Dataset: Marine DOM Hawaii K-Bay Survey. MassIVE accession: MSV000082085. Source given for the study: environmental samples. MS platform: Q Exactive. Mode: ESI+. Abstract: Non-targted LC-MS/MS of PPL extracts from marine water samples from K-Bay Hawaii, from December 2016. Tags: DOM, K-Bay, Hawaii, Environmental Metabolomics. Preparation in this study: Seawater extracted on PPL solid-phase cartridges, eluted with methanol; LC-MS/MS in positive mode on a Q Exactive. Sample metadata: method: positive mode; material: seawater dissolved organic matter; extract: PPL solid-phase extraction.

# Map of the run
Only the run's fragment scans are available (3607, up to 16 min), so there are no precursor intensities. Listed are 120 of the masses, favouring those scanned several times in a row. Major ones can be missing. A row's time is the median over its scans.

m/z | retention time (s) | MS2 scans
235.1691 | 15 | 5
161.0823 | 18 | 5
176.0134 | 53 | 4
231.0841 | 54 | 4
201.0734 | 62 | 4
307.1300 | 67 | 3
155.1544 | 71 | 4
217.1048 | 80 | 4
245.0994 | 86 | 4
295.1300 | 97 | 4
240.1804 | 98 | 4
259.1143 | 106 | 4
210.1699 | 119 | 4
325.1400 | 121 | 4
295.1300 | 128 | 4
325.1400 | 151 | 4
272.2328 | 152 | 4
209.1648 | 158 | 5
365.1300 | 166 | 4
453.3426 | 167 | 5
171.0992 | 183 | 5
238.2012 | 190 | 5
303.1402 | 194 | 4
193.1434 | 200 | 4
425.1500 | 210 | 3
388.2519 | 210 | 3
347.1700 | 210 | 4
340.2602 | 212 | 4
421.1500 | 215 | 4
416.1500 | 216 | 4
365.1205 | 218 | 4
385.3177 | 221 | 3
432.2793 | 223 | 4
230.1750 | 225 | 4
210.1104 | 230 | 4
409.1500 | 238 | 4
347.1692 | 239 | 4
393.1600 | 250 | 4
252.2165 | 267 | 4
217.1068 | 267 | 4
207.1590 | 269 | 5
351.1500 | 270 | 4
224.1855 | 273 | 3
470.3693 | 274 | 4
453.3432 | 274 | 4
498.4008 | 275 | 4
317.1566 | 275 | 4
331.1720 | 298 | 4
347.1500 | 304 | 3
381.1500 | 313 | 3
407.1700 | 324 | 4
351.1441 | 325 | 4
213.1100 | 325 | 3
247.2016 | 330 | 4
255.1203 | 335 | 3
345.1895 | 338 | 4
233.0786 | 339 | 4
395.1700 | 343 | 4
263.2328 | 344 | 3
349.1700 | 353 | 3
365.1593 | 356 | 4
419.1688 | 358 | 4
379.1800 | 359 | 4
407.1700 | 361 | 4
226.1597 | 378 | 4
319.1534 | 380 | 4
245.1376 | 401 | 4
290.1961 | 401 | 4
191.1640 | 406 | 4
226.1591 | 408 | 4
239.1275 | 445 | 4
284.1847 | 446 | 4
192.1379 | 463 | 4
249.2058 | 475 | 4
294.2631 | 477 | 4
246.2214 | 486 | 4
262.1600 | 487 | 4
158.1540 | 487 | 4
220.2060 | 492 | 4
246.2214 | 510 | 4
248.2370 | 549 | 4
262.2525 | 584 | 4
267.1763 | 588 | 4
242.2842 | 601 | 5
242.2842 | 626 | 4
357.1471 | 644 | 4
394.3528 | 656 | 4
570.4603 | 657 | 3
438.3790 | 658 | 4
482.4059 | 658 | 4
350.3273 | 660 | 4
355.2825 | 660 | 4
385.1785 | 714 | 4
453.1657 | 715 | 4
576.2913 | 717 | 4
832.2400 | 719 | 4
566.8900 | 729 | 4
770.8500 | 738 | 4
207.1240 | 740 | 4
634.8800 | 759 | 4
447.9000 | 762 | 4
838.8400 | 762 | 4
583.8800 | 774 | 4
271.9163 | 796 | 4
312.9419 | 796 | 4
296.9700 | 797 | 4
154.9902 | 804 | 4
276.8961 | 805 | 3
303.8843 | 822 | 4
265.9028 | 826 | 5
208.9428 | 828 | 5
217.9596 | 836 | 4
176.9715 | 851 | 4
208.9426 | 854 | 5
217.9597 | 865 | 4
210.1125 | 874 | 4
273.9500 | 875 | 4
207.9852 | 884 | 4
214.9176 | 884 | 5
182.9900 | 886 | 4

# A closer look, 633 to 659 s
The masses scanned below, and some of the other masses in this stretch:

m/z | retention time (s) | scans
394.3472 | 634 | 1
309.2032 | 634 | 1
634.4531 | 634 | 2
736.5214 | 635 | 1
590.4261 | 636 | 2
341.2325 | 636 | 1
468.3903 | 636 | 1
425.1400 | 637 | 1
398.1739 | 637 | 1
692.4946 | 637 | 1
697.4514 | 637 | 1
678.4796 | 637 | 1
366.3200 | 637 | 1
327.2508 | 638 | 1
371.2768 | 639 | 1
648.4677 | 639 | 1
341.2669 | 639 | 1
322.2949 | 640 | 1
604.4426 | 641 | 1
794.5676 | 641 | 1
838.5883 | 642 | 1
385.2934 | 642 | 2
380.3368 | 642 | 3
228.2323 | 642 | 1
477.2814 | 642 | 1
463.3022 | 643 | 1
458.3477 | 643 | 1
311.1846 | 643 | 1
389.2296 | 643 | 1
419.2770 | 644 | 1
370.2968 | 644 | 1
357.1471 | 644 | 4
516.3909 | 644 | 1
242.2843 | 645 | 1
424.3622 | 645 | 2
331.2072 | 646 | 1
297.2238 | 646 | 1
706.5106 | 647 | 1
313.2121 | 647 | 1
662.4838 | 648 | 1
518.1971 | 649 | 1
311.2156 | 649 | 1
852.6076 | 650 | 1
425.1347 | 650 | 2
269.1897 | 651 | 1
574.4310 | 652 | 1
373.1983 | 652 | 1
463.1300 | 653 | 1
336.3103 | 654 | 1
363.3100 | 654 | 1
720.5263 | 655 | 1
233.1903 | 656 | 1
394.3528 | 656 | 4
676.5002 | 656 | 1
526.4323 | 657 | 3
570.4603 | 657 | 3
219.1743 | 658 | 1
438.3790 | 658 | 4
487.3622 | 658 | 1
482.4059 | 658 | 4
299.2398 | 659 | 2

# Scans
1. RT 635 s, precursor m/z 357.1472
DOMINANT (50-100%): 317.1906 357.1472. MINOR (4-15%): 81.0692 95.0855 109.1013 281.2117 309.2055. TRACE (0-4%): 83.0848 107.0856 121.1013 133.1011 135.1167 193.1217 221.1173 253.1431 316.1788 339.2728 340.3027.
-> Fragments with one fitting formula: 109.1013 C8H13+, 95.0855 C7H11+, 83.0848 C6H11+, 81.0692 C6H9+.

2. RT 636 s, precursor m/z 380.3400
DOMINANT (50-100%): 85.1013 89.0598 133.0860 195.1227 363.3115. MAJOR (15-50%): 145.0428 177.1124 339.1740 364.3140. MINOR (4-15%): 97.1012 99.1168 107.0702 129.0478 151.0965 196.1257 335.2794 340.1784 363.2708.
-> Fragments with one fitting formula: 107.0702 C4H11O3+, 99.1168 C7H15+, 97.1012 C7H13+, 89.0598 C4H9O2+, 85.1013 C6H13+. Often a marker: 89.0598 (polyethylene glycol unit); isomers are possible.

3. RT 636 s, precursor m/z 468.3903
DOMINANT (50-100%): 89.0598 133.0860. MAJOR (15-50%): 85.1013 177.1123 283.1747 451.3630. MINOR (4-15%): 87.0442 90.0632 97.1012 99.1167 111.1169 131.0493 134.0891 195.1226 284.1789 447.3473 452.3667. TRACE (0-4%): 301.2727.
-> Likely formula C24H50O7 ([M+NH4]+, ion C24H54NO7+). Confidence 0.80. Class: Organooxygen compounds.
Structure candidates for C24H50O7 [M+NH4]+, most likely first: Hexaethylene glycol monododecyl ether, CCCCCCCCCCCCOCCOCCOCCOCCOCCOCCO, p=0.38; CCCCCCCCCCC(C)OCCOCCOCCOCCOCCOCCO (in silico), p=0.05; none of these, p=0.57
Peak formulas, by exact mass: 85.1013 C6H13+; 87.0442 C4H7O2+; 97.1012 C7H13+; 99.1167 C7H15+; 111.1169 C8H15+; 131.0493 C9H7O+; 195.1226 C8H19O5+; 283.1747 C12H27O7+; 451.3630 C24H51O7+ (NH3 lost)

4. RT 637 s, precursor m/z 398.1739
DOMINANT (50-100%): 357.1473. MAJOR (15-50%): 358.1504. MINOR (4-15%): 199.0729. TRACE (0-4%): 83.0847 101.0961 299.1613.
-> Formula candidates: C24H25NNaO3+ 0.40.

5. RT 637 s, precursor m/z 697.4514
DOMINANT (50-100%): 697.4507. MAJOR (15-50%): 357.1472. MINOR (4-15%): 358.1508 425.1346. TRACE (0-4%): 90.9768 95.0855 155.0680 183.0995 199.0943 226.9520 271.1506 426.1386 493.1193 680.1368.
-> Ion formula probably C36H66NaO11+. Another ion of the same compound would help confirm this.

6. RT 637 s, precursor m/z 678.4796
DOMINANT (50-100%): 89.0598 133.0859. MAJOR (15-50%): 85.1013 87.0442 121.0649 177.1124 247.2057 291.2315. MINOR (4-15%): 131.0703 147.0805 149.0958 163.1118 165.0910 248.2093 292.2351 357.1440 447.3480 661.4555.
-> Tentatively CCCCCCCCCc1ccc(OCCOCCOCCOCCOCCOCCOCCOCCOCCOCCO)cc1 or a related isomer (C35H64O11, [M+NH4]+). Confidence 0.52. Class: Phenol ethers.
Structure candidates for C35H64O11 [M+NH4]+, most likely first: CCCCCCCCCc1ccc(OCCOCCOCCOCCOCCOCCOCCOCCOCCOCCO)cc1, p=0.18; CCCCCCC(C)(C)c1ccc(OCCOCCOCCOCCOCCOCCOCCOCCOCCOCCO)cc1, p=0.14; CC(C)CC(C)CC(C)c1ccc(OCCOCCOCCOCCOCCOCCOCCOCCOCCOCCO)cc1, p=0.06; none of these, p=0.62
Peak formulas, by exact mass: 85.1013 C6H13+; 87.0442 C4H7O2+; 89.0598 C4H9O2+; 121.0649 C8H9O+; 131.0703 C6H11O3+; 133.0859 C6H13O3+; 147.0805 C10H11O+; 149.0958 C10H13O+; 163.1118 C11H15O+; 165.0910 C10H13O2+; 177.1124 C8H17O4+; 247.2057 C17H27O+; 291.2315 C19H31O2+; 661.4555 C35H65O11+ (NH3 lost)

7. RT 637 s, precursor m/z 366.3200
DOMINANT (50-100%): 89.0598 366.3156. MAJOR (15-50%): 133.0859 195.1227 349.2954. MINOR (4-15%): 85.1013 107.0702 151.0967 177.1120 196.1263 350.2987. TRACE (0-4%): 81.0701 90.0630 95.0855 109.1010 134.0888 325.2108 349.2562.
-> Neutral losses: NH3 to 349.2954. Fragments with one fitting formula: 107.0702 C4H11O3+, 95.0855 C7H11+, 89.0598 C4H9O2+, 85.1013 C6H13+. Often a marker: 89.0598 (polyethylene glycol unit); isomers are possible.

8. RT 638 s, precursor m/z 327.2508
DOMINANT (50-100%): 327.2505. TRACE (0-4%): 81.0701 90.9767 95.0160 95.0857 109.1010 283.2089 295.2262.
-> Ion formula probably C19H35O4+. A better scan would help confirm this. Confidence 0.89.
Peak formulas, by exact mass: 81.0701 C6H9+; 95.0857 C7H11+; 109.1010 C8H13+; 295.2262 C18H31O3+ (CH4O lost); 327.2505 C19H35O4+ (precursor)

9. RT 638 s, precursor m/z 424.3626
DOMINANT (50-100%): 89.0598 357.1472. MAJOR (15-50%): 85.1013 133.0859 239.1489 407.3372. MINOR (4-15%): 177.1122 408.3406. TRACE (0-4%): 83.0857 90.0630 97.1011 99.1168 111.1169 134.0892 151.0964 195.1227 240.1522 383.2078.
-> The ion is C22H50NO6+. Confidence 0.99. Class: Organooxygen compounds.
Peak formulas, by exact mass: 85.1013 C6H13+; 239.1489 C10H23O6+; 407.3372 C22H47O6+ (NH3 lost)

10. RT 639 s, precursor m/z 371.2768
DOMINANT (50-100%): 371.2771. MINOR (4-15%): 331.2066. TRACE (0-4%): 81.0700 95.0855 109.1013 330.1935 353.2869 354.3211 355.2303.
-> The ion is C19H40NaO5+. Another ion of the same compound would help confirm this.

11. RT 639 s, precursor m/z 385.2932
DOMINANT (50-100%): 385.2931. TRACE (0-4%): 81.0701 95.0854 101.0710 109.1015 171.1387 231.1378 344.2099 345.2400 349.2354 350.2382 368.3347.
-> The ion is C20H42NaO5+. Another ion of the same compound would help confirm this.

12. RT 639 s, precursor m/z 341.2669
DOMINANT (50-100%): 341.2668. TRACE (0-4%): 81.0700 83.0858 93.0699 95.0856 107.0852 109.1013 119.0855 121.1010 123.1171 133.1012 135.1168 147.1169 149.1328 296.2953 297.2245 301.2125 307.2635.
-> Ion formula probably C20H37O4+. Confidence 0.71.
Peak formulas, by exact mass: 81.0700 C6H9+; 83.0858 C6H11+; 93.0699 C7H9+; 95.0856 C7H11+; 107.0852 C8H11+; 109.1013 C8H13+; 119.0855 C9H11+; 121.1010 C9H13+; 123.1171 C9H15+; 133.1012 C10H13+; 135.1168 C10H15+; 147.1169 C11H15+; 149.1328 C11H17+; 341.2668 C20H37O4+ (precursor)

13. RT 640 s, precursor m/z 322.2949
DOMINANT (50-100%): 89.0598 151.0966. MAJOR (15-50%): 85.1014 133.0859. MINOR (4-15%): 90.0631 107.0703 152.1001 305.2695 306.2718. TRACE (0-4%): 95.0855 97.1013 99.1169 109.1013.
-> Tentatively 2-[2-(2-undecoxyethoxy)ethoxy]ethanol, CCCCCCCCCCCOCCOCCOCCO or a related isomer (C17H36O4, [M+NH4]+). Confidence 0.69. Class: Organooxygen compounds.
Peak formulas, by exact mass: 85.1014 C6H13+; 107.0703 C4H11O3+; 151.0966 C6H15O4+; 305.2695 C17H37O4+ (NH3 lost)

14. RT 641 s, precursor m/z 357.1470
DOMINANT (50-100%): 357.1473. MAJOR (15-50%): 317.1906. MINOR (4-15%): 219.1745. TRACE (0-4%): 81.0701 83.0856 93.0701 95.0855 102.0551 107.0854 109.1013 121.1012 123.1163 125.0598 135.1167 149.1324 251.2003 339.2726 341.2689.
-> Fragments with one fitting formula: 149.1324 C11H17+, 135.1167 C10H15+, 123.1163 C9H15+, 121.1012 C9H13+, 109.1013 C8H13+, 107.0854 C8H11+, 102.0551 C4H8NO2+, 95.0855 C7H11+, 93.0701 C7H9+, 83.0856 C6H11+, 81.0701 C6H9+.

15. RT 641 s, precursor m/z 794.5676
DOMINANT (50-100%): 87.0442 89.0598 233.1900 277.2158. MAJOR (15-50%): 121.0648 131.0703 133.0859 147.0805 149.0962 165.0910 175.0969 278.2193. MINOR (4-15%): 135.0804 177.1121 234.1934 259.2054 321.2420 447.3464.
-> Likely formula C41H76O13 ([M+NH4]+, ion C41H80NO13+). Confidence 0.80.
Peak formulas, by exact mass: 87.0442 C4H7O2+; 89.0598 C4H9O2+; 121.0648 C8H9O+; 131.0703 C6H11O3+; 133.0859 C6H13O3+; 135.0804 C9H11O+; 147.0805 C10H11O+; 149.0962 C10H13O+; 165.0910 C10H13O2+; 175.0969 C8H15O4+; 177.1121 C8H17O4+; 233.1900 C16H25O+; 259.2054 C18H27O+; 277.2158 C18H29O2+; 321.2420 C20H33O3+

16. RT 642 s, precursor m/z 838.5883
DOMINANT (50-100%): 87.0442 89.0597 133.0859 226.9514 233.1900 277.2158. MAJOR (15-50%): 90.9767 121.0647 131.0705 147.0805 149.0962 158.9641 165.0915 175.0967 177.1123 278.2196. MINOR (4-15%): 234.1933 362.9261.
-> Ion formula probably C43H84NO14+. Confidence 0.67.
Peak formulas, by exact mass: 87.0442 C4H7O2+; 89.0597 C4H9O2+; 121.0647 C8H9O+; 131.0705 C6H11O3+; 133.0859 C6H13O3+; 147.0805 C10H11O+; 149.0962 C10H13O+; 165.0915 C10H13O2+; 175.0967 C8H15O4+; 177.1123 C8H17O4+; 233.1900 C16H25O+; 277.2158 C18H29O2+

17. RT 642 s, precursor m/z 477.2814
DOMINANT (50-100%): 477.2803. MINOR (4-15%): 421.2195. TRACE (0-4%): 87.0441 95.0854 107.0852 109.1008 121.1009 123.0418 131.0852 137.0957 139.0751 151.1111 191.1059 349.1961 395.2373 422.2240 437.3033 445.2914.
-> Likely formula C25H42O7 ([M+Na]+, ion C25H42NaO7+). Another ion of the same compound would help confirm this. Confidence 0.89.
Peak formulas, by exact mass: 87.0441 C4H7O2+; 95.0854 C7H11+; 107.0852 C8H11+; 109.1008 C8H13+; 121.1009 C9H13+; 123.0418 C5H8NaO2+; 131.0852 C10H11+; 137.0957 C9H13O+; 139.0751 C8H11O2+; 151.1111 C10H15O+; 191.1059 C12H15O2+; 421.2195 C21H34NaO7+ (C4H8 lost); 477.2803 C25H42NaO7+ (precursor)

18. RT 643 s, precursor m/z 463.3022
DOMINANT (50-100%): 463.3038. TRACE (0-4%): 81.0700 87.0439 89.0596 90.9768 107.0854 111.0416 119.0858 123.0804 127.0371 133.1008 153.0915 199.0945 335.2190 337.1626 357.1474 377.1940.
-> Tentatively CCCCCCCCCc1ccc(OCCOCCOCCOCCOCCO)cc1 or a related isomer (C25H44O6, [M+Na]+). Confidence 0.51. Class: Benzene and substituted derivatives. Another ion of the same compound would help confirm this.
Peak formulas, by exact mass: 81.0700 C6H9+; 87.0439 C4H7O2+; 107.0854 C8H11+; 111.0416 C4H8NaO2+; 119.0858 C9H11+; 123.0804 C8H11O+; 127.0371 C4H8NaO3+; 133.1008 C10H13+; 153.0915 C9H13O2+; 199.0945 C8H16NaO4+; 335.2190 C18H32NaO4+; 337.1626 C16H26NaO6+; 377.1940 C19H30NaO6+ (C6H14 lost); 463.3038 C25H44NaO6+ (precursor)

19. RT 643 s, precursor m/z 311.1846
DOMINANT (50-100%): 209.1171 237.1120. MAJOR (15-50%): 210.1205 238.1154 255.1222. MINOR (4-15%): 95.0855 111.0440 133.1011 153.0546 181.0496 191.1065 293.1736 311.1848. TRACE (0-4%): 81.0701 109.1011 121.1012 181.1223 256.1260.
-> Ion formula probably C17H27O5+. Confidence 0.89.
Peak formulas, by exact mass: 95.0855 C7H11+; 111.0440 C6H7O2+; 133.1011 C10H13+; 153.0546 C8H9O3+; 181.0496 C9H9O4+; 191.1065 C12H15O2+; 209.1171 C12H17O3+; 237.1120 C13H17O4+ (C4H10O lost); 255.1222 C13H19O5+ (C4H8 lost); 293.1736 C17H25O4+ (H2O lost); 311.1848 C17H27O5+ (precursor)

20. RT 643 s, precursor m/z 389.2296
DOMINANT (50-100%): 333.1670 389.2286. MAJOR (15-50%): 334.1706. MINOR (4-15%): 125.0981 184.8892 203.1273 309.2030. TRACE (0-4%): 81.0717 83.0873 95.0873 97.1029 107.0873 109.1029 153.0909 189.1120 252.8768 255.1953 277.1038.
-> Ion formula probably C21H34NaO5+. Confidence 0.80.
Structure candidates for C21H34O5 [M+Na]+, most likely first: CCC(C)(C)C(=O)OC12CC3CC(CC(OC(=O)OC(C)(C)C)(C3)C1)C2, p=0.10; none of these, p=0.90
Peak formulas, by exact mass: 189.1120 C9H17O4+; 203.1273 C10H19O4+; 255.1953 C15H27O3+; 309.2030 C16H30NaO4+ (C5H4O lost); 333.1670 C17H26NaO5+ (C4H8 lost); 389.2286 C21H34NaO5+ (precursor)

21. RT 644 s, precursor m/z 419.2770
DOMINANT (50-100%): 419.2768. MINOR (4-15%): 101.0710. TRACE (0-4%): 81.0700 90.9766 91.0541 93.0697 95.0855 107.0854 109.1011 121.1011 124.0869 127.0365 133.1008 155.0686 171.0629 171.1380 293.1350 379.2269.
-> Likely formula C23H40O5 ([M+Na]+, ion C23H40NaO5+). Another ion of the same compound would help confirm this. Confidence 0.91.
Peak formulas, by exact mass: 81.0700 C6H9+; 91.0541 C7H7+; 93.0697 C7H9+; 95.0855 C7H11+; 107.0854 C8H11+; 109.1011 C8H13+; 121.1011 C9H13+; 127.0365 C4H8NaO3+; 133.1008 C10H13+; 155.0686 C6H12NaO3+; 171.0629 C6H12NaO4+; 171.1380 C10H19O2+; 293.1350 C14H22NaO5+; 419.2768 C23H40NaO5+ (precursor)

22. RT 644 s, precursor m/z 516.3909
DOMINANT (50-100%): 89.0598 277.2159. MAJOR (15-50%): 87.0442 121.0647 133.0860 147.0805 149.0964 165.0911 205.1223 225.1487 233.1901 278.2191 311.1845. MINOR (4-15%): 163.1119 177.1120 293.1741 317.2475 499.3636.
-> Likely formula C28H50O7 ([M+NH4]+, ion C28H54NO7+). Confidence 0.88.
Structure candidates for C28H50O7 [M+NH4]+, most likely first: CCOCCOCCOCCOCCOCCOCCOc1ccc(C(C)(C)CC(C)(C)C)cc1 (in silico), p=0.07; CCCCCCCCCCc1ccc(OCCOCCOCCOCCOCCOCCO)cc1, p=0.04; none of these, p=0.89
Peak formulas, by exact mass: 87.0442 C4H7O2+; 121.0647 C8H9O+; 147.0805 C10H11O+; 149.0964 C10H13O+; 163.1119 C11H15O+; 165.0911 C10H13O2+; 205.1223 C13H17O2+; 225.1487 C13H21O3+; 233.1901 C16H25O+; 277.2159 C18H29O2+; 499.3636 C28H51O7+ (NH3 lost)

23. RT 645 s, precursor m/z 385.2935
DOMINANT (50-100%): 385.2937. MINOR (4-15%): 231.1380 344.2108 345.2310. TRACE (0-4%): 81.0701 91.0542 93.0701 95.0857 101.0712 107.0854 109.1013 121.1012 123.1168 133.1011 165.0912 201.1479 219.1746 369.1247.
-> Ion formula probably C20H42NaO5+. Another ion of the same compound would help confirm this. Confidence 0.83.
Peak formulas, by exact mass: 81.0701 C6H9+; 91.0542 C7H7+; 93.0701 C7H9+; 95.0857 C7H11+; 107.0854 C8H11+; 109.1013 C8H13+; 121.1012 C9H13+; 123.1168 C9H15+; 133.1011 C10H13+; 201.1479 C11H21O3+; 385.2937 C20H42NaO5+ (precursor)

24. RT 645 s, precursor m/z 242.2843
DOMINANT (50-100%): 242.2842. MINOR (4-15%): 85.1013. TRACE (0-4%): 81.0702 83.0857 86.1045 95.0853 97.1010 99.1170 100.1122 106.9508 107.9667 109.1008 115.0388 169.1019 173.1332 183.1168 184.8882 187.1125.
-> The ion is C16H36N+. Confidence 0.99. Class: Organonitrogen compounds.
Peak formulas, by exact mass: 83.0857 C6H11+; 85.1013 C6H13+; 97.1010 C7H13+; 99.1170 C7H15+; 100.1122 C6H14N+; 242.2842 C16H36N+ (precursor)

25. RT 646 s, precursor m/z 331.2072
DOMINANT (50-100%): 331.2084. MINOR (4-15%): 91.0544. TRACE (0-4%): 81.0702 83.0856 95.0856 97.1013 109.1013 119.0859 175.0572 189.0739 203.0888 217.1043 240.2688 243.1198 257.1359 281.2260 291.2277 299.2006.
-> Ion formula probably C19H32NaOS+. Another ion of the same compound would help confirm this. Confidence 0.81.
Peak formulas, by exact mass: 81.0702 C6H9+; 83.0856 C6H11+; 91.0544 C7H7+; 95.0856 C7H11+; 97.1013 C7H13+; 109.1013 C8H13+; 119.0859 C9H11+; 331.2084 C19H32NaOS+ (precursor)

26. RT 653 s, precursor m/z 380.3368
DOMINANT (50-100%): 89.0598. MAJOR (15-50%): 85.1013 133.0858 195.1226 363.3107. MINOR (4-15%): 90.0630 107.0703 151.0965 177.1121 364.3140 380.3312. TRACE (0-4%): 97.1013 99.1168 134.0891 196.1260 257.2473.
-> [M+NH4]+ of C20H42O5; probably 3,6,9,12-Tetraoxatetracosan-1-ol, CCCCCCCCCCCCOCCOCCOCCOCCO or a near isomer. Confidence 0.82. Class: Organooxygen compounds.
Peak formulas, by exact mass: 85.1013 C6H13+; 107.0703 C4H11O3+; 151.0965 C6H15O4+; 195.1226 C8H19O5+; 363.3107 C20H43O5+ (NH3 lost)

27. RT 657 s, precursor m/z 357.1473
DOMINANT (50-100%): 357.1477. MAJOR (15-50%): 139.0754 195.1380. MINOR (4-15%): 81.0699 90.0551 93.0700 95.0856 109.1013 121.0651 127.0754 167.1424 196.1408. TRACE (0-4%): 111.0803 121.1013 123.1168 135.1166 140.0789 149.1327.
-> Fragments with one fitting formula: 149.1327 C11H17+, 135.1166 C10H15+, 123.1168 C9H15+, 121.1013 C9H13+, 109.1013 C8H13+, 95.0856 C7H11+, 93.0700 C7H9+, 90.0551 C3H8NO2+, 81.0699 C6H9+. Formula candidates: C16H25N2O5S+ 0.14.

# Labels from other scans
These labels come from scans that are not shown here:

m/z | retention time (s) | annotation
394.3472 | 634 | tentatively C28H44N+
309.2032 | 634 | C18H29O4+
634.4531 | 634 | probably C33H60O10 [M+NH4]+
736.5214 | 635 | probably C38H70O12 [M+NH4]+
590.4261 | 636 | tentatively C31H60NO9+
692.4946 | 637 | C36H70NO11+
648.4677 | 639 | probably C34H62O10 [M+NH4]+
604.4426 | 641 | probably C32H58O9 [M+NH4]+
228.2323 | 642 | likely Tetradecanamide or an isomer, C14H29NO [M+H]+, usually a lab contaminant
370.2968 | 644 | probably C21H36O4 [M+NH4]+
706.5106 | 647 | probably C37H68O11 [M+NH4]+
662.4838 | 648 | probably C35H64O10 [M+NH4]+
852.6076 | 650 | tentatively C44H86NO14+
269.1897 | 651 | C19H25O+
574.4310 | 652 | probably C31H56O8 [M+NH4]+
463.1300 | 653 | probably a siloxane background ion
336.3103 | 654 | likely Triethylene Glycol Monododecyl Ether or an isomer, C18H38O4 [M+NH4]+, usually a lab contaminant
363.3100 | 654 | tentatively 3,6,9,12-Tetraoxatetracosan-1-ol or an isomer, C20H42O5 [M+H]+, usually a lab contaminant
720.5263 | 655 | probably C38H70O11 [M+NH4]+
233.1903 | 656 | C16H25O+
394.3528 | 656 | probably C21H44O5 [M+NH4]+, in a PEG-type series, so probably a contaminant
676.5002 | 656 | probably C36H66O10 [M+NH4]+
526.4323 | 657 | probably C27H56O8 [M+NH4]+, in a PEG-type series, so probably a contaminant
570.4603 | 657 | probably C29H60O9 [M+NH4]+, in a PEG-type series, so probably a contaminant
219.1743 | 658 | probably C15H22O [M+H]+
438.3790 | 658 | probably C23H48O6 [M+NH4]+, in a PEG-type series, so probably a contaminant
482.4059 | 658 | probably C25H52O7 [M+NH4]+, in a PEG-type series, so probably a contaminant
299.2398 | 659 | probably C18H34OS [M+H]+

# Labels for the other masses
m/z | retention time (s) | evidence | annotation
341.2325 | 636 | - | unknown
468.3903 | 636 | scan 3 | probably C24H50O7 [M+NH4]+
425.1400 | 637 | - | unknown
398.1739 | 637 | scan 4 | unknown
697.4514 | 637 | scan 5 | tentatively C36H66NaO11+
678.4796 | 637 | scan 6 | tentatively CCCCCCCCCc1ccc(OCCOCCOCCOCCOCCOCCOCCOCCOCCOCCO)cc1 or an isomer, C35H64O11 [M+NH4]+, usually a lab contaminant
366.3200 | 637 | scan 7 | unknown
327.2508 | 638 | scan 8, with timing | tentatively C19H35O4+, though it may just be [M+Na]+ of the molecule that gives 322.2949 (tentatively 2-[2-(2-undecoxyethoxy)ethoxy]ethanol or an isomer), usually a lab contaminant
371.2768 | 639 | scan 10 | probably C19H40NaO5+
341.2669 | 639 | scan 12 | tentatively C20H37O4+
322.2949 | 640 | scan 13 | tentatively 2-[2-(2-undecoxyethoxy)ethoxy]ethanol or an isomer, C17H36O4 [M+NH4]+, usually a lab contaminant
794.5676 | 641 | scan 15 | probably C41H76O13 [M+NH4]+
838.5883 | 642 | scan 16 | tentatively C43H84NO14+
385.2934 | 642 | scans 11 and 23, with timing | probably [M+Na]+ of the molecule that gives 380.3368 (likely 3,6,9,12-Tetraoxatetracosan-1-ol or an isomer), usually a lab contaminant
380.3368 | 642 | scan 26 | likely 3,6,9,12-Tetraoxatetracosan-1-ol or an isomer, C20H42O5 [M+NH4]+, usually a lab contaminant
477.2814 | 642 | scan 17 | probably C25H42O7 [M+Na]+
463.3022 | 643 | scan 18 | tentatively CCCCCCCCCc1ccc(OCCOCCOCCOCCOCCO)cc1 or an isomer, C25H44O6 [M+Na]+, usually a lab contaminant
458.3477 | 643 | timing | probably [M+NH4]+ of the molecule that gives 463.3022 (tentatively CCCCCCCCCc1ccc(OCCOCCOCCOCCOCCO)cc1 or an isomer), usually a lab contaminant
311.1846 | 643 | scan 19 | tentatively C17H27O5+
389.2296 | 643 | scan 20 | tentatively C21H34NaO5+
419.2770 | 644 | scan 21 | probably C23H40O5 [M+Na]+
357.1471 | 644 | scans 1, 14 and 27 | unknown
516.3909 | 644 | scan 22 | probably C28H50O7 [M+NH4]+
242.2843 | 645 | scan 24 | C16H36N+
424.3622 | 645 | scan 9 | C22H50NO6+
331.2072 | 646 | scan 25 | tentatively C19H32NaOS+
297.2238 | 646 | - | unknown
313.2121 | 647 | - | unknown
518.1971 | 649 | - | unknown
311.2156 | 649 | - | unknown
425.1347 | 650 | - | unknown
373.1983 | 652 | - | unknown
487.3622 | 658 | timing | probably [M+Na]+ of the molecule that gives 482.4059 (C25H52O7), in a PEG-type series, so probably a contaminant

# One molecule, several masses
- At 642 s, 2 masses probably come from one molecule, likely 3,6,9,12-Tetraoxatetracosan-1-ol or an isomer (C20H42O5), usually a lab contaminant: 380.3368 [M+NH4]+ and 385.2934 [M+Na]+.
- At 643 s, 2 masses probably come from one molecule, tentatively CCCCCCCCCc1ccc(OCCOCCOCCOCCOCCO)cc1 or an isomer (C25H44O6), usually a lab contaminant: 463.3022 [M+Na]+ and 458.3477 [M+NH4]+.
- At 658 s, 2 masses probably come from one molecule, C25H52O7, in a PEG-type series, so probably a contaminant: 482.4059 [M+NH4]+ and 487.3622 [M+Na]+.